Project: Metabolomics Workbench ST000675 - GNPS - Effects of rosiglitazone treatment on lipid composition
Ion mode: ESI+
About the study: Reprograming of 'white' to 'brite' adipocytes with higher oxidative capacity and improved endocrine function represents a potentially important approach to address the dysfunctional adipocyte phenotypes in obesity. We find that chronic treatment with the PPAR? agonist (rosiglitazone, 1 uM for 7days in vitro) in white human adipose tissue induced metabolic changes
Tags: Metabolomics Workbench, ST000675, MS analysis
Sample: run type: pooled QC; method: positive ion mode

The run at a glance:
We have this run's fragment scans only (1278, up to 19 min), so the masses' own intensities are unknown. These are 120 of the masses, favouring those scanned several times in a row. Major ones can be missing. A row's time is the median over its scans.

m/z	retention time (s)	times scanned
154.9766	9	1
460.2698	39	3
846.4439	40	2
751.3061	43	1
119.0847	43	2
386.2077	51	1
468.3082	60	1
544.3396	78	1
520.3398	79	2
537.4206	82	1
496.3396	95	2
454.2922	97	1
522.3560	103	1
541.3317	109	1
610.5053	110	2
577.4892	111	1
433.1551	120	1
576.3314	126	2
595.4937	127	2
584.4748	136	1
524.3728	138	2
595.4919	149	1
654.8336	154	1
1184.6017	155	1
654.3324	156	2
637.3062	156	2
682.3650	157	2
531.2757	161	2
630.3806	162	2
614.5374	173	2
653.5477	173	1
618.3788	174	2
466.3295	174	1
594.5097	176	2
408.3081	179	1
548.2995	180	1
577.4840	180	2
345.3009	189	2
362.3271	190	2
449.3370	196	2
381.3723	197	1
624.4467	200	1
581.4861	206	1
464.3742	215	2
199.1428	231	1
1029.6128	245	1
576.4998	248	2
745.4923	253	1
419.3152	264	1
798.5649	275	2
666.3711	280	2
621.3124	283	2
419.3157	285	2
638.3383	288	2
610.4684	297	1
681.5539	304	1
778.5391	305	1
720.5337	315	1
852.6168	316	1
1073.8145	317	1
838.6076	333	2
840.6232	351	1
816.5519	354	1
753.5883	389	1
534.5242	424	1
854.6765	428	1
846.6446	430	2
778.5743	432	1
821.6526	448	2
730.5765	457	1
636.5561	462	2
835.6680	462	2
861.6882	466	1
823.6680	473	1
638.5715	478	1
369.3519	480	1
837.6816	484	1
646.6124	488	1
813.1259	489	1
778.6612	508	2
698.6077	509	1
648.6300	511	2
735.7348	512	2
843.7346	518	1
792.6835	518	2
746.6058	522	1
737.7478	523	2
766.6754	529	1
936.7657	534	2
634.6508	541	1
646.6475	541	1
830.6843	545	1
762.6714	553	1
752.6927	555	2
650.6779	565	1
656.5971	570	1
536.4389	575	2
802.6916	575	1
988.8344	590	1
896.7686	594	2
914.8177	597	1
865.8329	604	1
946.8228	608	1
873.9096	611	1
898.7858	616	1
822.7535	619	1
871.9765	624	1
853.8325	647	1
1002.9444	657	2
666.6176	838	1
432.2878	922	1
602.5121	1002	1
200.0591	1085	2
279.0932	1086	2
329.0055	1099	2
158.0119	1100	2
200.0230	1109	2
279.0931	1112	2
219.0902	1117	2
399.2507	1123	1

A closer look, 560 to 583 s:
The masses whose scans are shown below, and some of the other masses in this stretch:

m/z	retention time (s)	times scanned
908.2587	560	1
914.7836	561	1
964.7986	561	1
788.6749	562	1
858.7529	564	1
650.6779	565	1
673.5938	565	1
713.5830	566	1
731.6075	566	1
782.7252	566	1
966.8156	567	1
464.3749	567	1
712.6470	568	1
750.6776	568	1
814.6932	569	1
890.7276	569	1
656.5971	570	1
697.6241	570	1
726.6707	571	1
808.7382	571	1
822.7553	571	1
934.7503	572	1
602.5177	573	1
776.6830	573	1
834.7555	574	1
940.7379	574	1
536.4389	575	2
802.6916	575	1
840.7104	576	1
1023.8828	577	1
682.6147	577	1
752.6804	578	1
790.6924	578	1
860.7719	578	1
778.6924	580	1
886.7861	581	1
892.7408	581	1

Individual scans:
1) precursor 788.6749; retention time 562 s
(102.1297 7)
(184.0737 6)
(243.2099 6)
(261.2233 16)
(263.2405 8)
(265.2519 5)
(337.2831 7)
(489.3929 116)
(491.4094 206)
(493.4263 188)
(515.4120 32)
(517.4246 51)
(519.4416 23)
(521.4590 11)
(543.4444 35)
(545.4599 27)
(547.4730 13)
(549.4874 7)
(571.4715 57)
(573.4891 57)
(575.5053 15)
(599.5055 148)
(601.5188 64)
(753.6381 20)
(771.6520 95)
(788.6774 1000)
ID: [M+NH4]+ of TG 46:4, C49H86O6 (rule-based lipid annotation).
Peak formulas, by exact mass:
261.2233 C18H29O+
489.3929 C31H53O4+
491.4094 C31H55O4+
493.4263 C31H57O4+
515.4120 C33H55O4+
517.4246 C33H57O4+
519.4416 C33H59O4+
521.4590 C33H61O4+
543.4444 C35H59O4+
545.4599 C35H61O4+
547.4730 C35H63O4+
571.4715 C37H63O4+
573.4891 C37H65O4+
575.5053 C37H67O4+
599.5055 C39H67O4+
601.5188 C39H69O4+
753.6381 C49H85O5+
771.6520 C49H87O6+
788.6774 C49H90NO6+ precursor

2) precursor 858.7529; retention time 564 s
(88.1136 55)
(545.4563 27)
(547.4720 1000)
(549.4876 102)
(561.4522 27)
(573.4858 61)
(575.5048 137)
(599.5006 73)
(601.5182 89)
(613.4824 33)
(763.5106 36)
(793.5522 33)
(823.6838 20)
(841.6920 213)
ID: Level 3: TG 51:4 | C54H96O6 | [M+NH4]+.
Peak formulas, by exact mass:
547.4720 C35H63O4+
549.4876 C35H65O4+
573.4858 C37H65O4+
575.5048 C37H67O4+
599.5006 C39H67O4+
601.5182 C39H69O4+

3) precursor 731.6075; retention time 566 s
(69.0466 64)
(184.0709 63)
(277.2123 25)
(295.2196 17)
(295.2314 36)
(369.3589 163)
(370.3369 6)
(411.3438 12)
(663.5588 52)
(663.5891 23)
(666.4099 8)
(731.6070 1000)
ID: Ion formula probably C41H84N2O6P+. Likely class: Sphingolipids.
Peak formulas, by exact mass:
663.5588 C40H76N2O3P+
731.6070 C41H84N2O6P+ precursor

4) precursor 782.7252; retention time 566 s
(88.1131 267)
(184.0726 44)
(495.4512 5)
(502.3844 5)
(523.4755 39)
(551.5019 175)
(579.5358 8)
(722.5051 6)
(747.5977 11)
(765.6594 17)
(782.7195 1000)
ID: Ion formula C48H96NO6+; adduct and structure open. Likely class: Glycerolipids.
Peak formulas, by exact mass:
523.4755 C33H63O4+
551.5019 C35H67O4+
782.7195 C48H96NO6+ precursor

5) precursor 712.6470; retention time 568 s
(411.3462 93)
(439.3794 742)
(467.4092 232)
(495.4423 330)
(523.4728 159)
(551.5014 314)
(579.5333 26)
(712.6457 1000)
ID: triacylglycerol; TG 40:0; C43H82O6; [M+NH4]+.
Peak formulas, by exact mass:
411.3462 C25H47O4+
439.3794 C27H51O4+
467.4092 C29H55O4+
495.4423 C31H59O4+
523.4728 C33H63O4+
551.5014 C35H67O4+
712.6457 C43H86NO6+ precursor

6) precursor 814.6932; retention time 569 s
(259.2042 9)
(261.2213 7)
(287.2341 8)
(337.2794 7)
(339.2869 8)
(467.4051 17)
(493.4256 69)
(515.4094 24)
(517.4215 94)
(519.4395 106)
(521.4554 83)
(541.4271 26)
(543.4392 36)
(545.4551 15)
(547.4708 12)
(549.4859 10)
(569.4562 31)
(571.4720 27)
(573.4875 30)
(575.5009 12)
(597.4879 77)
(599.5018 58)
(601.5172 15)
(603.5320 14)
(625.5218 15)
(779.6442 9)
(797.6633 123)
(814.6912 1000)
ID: [M+NH4]+ of TG 48:5, C51H88O6 (rule-based lipid annotation).
Peak formulas, by exact mass:
259.2042 C18H27O+
261.2213 C18H29O+
493.4256 C31H57O4+
515.4094 C33H55O4+
519.4395 C33H59O4+
521.4554 C33H61O4+
541.4271 C35H57O4+
543.4392 C35H59O4+
545.4551 C35H61O4+
547.4708 C35H63O4+
549.4859 C35H65O4+
569.4562 C37H61O4+
571.4720 C37H63O4+
573.4875 C37H65O4+
575.5009 C37H67O4+
597.4879 C39H65O4+
599.5018 C39H67O4+
601.5172 C39H69O4+
603.5320 C39H71O4+
625.5218 C41H69O4+
797.6633 C51H89O6+
814.6912 C51H92NO6+ precursor

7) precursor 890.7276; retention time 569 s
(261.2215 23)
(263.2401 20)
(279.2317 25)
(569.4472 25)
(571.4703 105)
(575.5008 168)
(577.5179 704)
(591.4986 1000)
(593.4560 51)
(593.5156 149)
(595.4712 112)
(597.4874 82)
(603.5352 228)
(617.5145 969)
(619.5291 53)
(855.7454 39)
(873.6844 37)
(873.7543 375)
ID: Ion formula probably C57H96NO6+.
Peak formulas, by exact mass:
571.4703 C37H63O4+
575.5008 C37H67O4+
577.5179 C37H69O4+
591.4986 C37H67O5+
593.4560 C39H61O4+
593.5156 C37H69O5+
595.4712 C39H63O4+
597.4874 C39H65O4+
603.5352 C39H71O4+
617.5145 C39H69O5+
619.5291 C39H71O5+

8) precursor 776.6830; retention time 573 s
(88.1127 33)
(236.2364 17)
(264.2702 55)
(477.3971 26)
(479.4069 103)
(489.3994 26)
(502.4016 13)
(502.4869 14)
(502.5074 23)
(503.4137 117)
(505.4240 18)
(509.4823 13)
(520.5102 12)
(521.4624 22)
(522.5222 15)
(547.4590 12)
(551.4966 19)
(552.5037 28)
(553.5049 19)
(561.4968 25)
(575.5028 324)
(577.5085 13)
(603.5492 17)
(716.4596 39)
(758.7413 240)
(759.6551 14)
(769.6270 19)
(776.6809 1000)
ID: Likely formula C48H86O6 ([M+NH4]+, ion C48H90NO6+). Likely class: Glycerolipids.
Peak formulas, by exact mass:
236.2364 C16H30N+
264.2702 C18H34N+
477.3971 C30H53O4+
479.4069 C30H55O4+
502.4869 C30H64NO4+
503.4137 C32H55O4+
505.4240 C32H57O4+
522.5222 C34H68NO2+
575.5028 C37H67O4+
759.6551 C48H87O6+
776.6809 C48H90NO6+ precursor

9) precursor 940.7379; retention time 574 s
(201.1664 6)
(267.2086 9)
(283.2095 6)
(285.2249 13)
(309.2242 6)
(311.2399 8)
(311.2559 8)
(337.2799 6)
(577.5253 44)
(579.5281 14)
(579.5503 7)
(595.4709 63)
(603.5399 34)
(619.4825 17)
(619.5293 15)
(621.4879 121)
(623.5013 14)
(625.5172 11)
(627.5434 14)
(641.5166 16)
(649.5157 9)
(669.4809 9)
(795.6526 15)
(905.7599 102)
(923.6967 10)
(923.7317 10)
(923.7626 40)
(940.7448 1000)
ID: Ion formula C61H98NO6+; adduct and structure open. Likely class: Glycerolipids.
Peak formulas, by exact mass:
577.5253 C40H67NO+•
579.5503 C41H71O+
595.4709 C39H63O4+
619.4825 C37H65NO6+•
619.5293 C39H71O5+
621.4879 C41H65O4+
623.5013 C41H67O4+
625.5172 C41H69O4+
641.5166 C41H69O5+
649.5157 C43H69O4+
795.6526 C51H87O6+
940.7448 C61H98NO6+ precursor

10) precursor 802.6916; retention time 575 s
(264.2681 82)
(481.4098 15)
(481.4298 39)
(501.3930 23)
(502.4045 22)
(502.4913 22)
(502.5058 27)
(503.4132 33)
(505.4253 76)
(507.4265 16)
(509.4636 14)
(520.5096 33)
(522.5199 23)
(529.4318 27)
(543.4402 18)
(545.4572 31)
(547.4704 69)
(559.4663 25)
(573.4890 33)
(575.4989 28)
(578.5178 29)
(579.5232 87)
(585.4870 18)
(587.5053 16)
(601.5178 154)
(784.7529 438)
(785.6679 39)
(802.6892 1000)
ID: [M+NH4]+ of TG 47:4, C50H88O6 (rule-based lipid annotation).
Peak formulas, by exact mass:
264.2681 C18H34N+
501.3930 C32H53O4+
503.4132 C32H55O4+
505.4253 C32H57O4+
520.5096 C34H66NO2+
543.4402 C35H59O4+
545.4572 C35H61O4+
547.4704 C35H63O4+
573.4890 C37H65O4+
578.5178 C36H68NO4+
585.4870 C38H65O4+
601.5178 C39H69O4+
785.6679 C50H89O6+
802.6892 C50H92NO6+ precursor

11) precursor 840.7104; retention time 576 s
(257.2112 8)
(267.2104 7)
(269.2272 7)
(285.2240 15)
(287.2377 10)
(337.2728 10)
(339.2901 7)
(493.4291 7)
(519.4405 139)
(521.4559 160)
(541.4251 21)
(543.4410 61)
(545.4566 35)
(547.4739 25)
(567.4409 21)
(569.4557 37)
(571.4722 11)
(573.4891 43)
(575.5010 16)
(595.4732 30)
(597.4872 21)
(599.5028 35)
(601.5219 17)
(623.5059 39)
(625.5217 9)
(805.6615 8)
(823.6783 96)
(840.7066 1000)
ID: Level 3: TG 50:6 | C53H90O6 | [M+NH4]+.
Peak formulas, by exact mass:
257.2112 C15H29O3+
267.2104 C20H27+
269.2272 C20H29+
287.2377 C20H31O+
337.2728 C21H37O3+
339.2901 C21H39O3+
519.4405 C33H59O4+
521.4559 C33H61O4+
541.4251 C35H57O4+
543.4410 C35H59O4+
545.4566 C35H61O4+
547.4739 C35H63O4+
567.4409 C37H59O4+
569.4557 C37H61O4+
571.4722 C37H63O4+
573.4891 C37H65O4+
575.5010 C37H67O4+
595.4732 C39H63O4+
597.4872 C39H65O4+
599.5028 C39H67O4+
601.5219 C39H69O4+
623.5059 C41H67O4+
625.5217 C41H69O4+
823.6783 C53H91O6+
840.7066 C53H94NO6+ precursor

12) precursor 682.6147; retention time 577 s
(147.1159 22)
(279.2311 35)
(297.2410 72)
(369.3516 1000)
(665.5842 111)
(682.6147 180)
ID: Lipid CE 18:2;O (C45H76O3, [M+NH4]+); chains and positions are not fixed.
Peak formulas, by exact mass:
297.2410 C18H33O3+
369.3516 C27H45+
665.5842 C45H77O3+
682.6147 C45H80NO3+ precursor

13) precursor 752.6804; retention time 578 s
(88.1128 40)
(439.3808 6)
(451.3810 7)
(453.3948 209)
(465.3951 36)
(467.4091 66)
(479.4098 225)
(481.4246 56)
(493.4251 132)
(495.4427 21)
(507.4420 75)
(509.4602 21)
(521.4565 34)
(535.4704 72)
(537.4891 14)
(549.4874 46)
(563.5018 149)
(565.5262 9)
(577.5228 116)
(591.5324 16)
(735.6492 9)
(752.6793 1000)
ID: Ion formula C46H90NO6+; adduct and structure open. Likely class: Glycerolipids.
Peak formulas, by exact mass:
453.3948 C28H53O4+
465.3951 C29H53O4+
467.4091 C29H55O4+
479.4098 C30H55O4+
481.4246 C30H57O4+
493.4251 C31H57O4+
495.4427 C31H59O4+
507.4420 C32H59O4+
509.4602 C32H61O4+
521.4565 C33H61O4+
535.4704 C34H63O4+
537.4891 C34H65O4+
549.4874 C35H65O4+
563.5018 C36H67O4+
577.5228 C37H69O4+
591.5324 C38H71O4+
752.6793 C46H90NO6+ precursor

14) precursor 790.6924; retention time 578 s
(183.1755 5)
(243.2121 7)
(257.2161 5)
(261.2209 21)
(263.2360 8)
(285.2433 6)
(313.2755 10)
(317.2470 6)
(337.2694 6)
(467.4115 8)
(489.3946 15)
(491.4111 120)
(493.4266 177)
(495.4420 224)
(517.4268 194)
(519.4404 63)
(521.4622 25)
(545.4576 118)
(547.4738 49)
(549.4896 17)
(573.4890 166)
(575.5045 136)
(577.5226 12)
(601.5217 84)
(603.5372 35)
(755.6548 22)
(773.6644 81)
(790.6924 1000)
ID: Level 3: TG 46:3 | C49H88O6 | [M+NH4]+. Sum composition; the individual chains are not resolved.
Peak formulas, by exact mass:
261.2209 C18H29O+
313.2755 C19H37O3+
489.3946 C31H53O4+
491.4111 C31H55O4+
493.4266 C31H57O4+
495.4420 C31H59O4+
517.4268 C33H57O4+
519.4404 C33H59O4+
545.4576 C35H61O4+
547.4738 C35H63O4+
549.4896 C35H65O4+
573.4890 C37H65O4+
575.5045 C37H67O4+
577.5226 C37H69O4+
601.5217 C39H69O4+
603.5372 C39H71O4+
755.6548 C49H87O5+
773.6644 C49H89O6+
790.6924 C49H92NO6+ precursor

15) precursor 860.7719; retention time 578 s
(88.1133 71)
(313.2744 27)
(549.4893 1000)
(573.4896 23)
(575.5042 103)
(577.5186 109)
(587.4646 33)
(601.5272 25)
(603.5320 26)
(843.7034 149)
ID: Likely formula C54H98O6 ([M+NH4]+, ion C54H102NO6+). Likely class: Glycerolipids.
Peak formulas, by exact mass:
549.4893 C35H65O4+
575.5042 C37H67O4+
577.5186 C37H69O4+

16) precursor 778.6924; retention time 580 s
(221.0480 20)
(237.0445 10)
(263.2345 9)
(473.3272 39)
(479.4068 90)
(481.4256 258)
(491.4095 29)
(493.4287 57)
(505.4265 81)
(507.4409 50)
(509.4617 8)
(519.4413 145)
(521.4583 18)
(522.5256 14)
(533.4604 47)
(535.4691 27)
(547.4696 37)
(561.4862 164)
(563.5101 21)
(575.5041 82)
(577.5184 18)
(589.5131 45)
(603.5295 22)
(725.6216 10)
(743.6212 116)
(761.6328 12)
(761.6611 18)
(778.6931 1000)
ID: Level 3: TG 45:2 | C48H88O6 | [M+NH4]+.
Peak formulas, by exact mass:
479.4068 C30H55O4+
481.4256 C30H57O4+
491.4095 C31H55O4+
493.4287 C31H57O4+
505.4265 C32H57O4+
507.4409 C32H59O4+
519.4413 C33H59O4+
521.4583 C33H61O4+
522.5256 C34H68NO2+
533.4604 C34H61O4+
535.4691 C34H63O4+
547.4696 C35H63O4+
561.4862 C36H65O4+
575.5041 C37H67O4+
577.5184 C37H69O4+
761.6611 C48H89O6+
778.6931 C48H92NO6+ precursor

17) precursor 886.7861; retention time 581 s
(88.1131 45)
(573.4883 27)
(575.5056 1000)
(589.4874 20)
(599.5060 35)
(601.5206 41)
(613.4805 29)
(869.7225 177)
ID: triacylglycerol; TG 53:4; C56H100O6; [M+NH4]+.
Peak formulas, by exact mass:
88.1131 C5H14N+
575.5056 C37H67O4+
601.5206 C39H69O4+

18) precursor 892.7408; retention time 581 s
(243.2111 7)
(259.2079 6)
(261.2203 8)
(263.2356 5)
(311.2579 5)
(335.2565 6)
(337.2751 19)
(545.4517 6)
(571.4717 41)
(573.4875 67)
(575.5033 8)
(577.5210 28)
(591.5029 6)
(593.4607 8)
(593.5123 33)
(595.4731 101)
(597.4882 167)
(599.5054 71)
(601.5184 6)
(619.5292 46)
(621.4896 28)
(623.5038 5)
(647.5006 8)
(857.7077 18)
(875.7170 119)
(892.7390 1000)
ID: Level 3: TG 54:8 | C57H94O6 | [M+NH4]+.
Peak formulas, by exact mass:
261.2203 C18H29O+
337.2751 C21H37O3+
571.4717 C37H63O4+
573.4875 C37H65O4+
575.5033 C37H67O4+
577.5210 C37H69O4+
593.4607 C39H61O4+
593.5123 C37H69O5+
595.4731 C39H63O4+
597.4882 C39H65O4+
599.5054 C39H67O4+
619.5292 C39H71O5+
621.4896 C41H65O4+
647.5006 C43H67O4+
857.7077 C57H93O5+
875.7170 C57H95O6+
892.7390 C57H98NO6+ precursor

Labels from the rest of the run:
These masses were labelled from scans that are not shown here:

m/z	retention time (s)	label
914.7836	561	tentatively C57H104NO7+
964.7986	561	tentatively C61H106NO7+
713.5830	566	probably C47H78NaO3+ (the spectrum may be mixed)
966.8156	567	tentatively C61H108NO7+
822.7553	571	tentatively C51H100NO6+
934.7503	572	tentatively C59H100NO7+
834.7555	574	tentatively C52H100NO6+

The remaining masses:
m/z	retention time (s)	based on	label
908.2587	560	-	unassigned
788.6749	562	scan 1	TG 46:4, C49H86O6 [M+NH4]+
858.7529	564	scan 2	TG 51:4, C54H96O6 [M+NH4]+
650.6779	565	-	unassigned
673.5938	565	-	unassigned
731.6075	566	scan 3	tentatively C41H84N2O6P+
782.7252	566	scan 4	C48H96NO6+
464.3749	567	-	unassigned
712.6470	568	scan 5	TG 40:0, C43H82O6 [M+NH4]+
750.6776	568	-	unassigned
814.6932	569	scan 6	TG 48:5, C51H88O6 [M+NH4]+
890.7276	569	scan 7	tentatively C57H96NO6+
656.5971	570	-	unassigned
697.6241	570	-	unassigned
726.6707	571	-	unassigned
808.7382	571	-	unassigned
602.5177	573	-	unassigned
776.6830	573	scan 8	probably C48H86O6 [M+NH4]+
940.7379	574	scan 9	C61H98NO6+
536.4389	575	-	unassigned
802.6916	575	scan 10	TG 47:4, C50H88O6 [M+NH4]+
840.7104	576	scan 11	TG 50:6, C53H90O6 [M+NH4]+
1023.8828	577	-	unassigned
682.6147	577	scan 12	CE 18:2;O, C45H76O3 [M+NH4]+
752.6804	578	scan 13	C46H90NO6+
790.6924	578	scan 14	TG 46:3, C49H88O6 [M+NH4]+
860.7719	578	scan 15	probably C54H98O6 [M+NH4]+
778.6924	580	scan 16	TG 45:2, C48H88O6 [M+NH4]+
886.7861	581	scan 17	TG 53:4, C56H100O6 [M+NH4]+
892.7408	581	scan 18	TG 54:8, C57H94O6 [M+NH4]+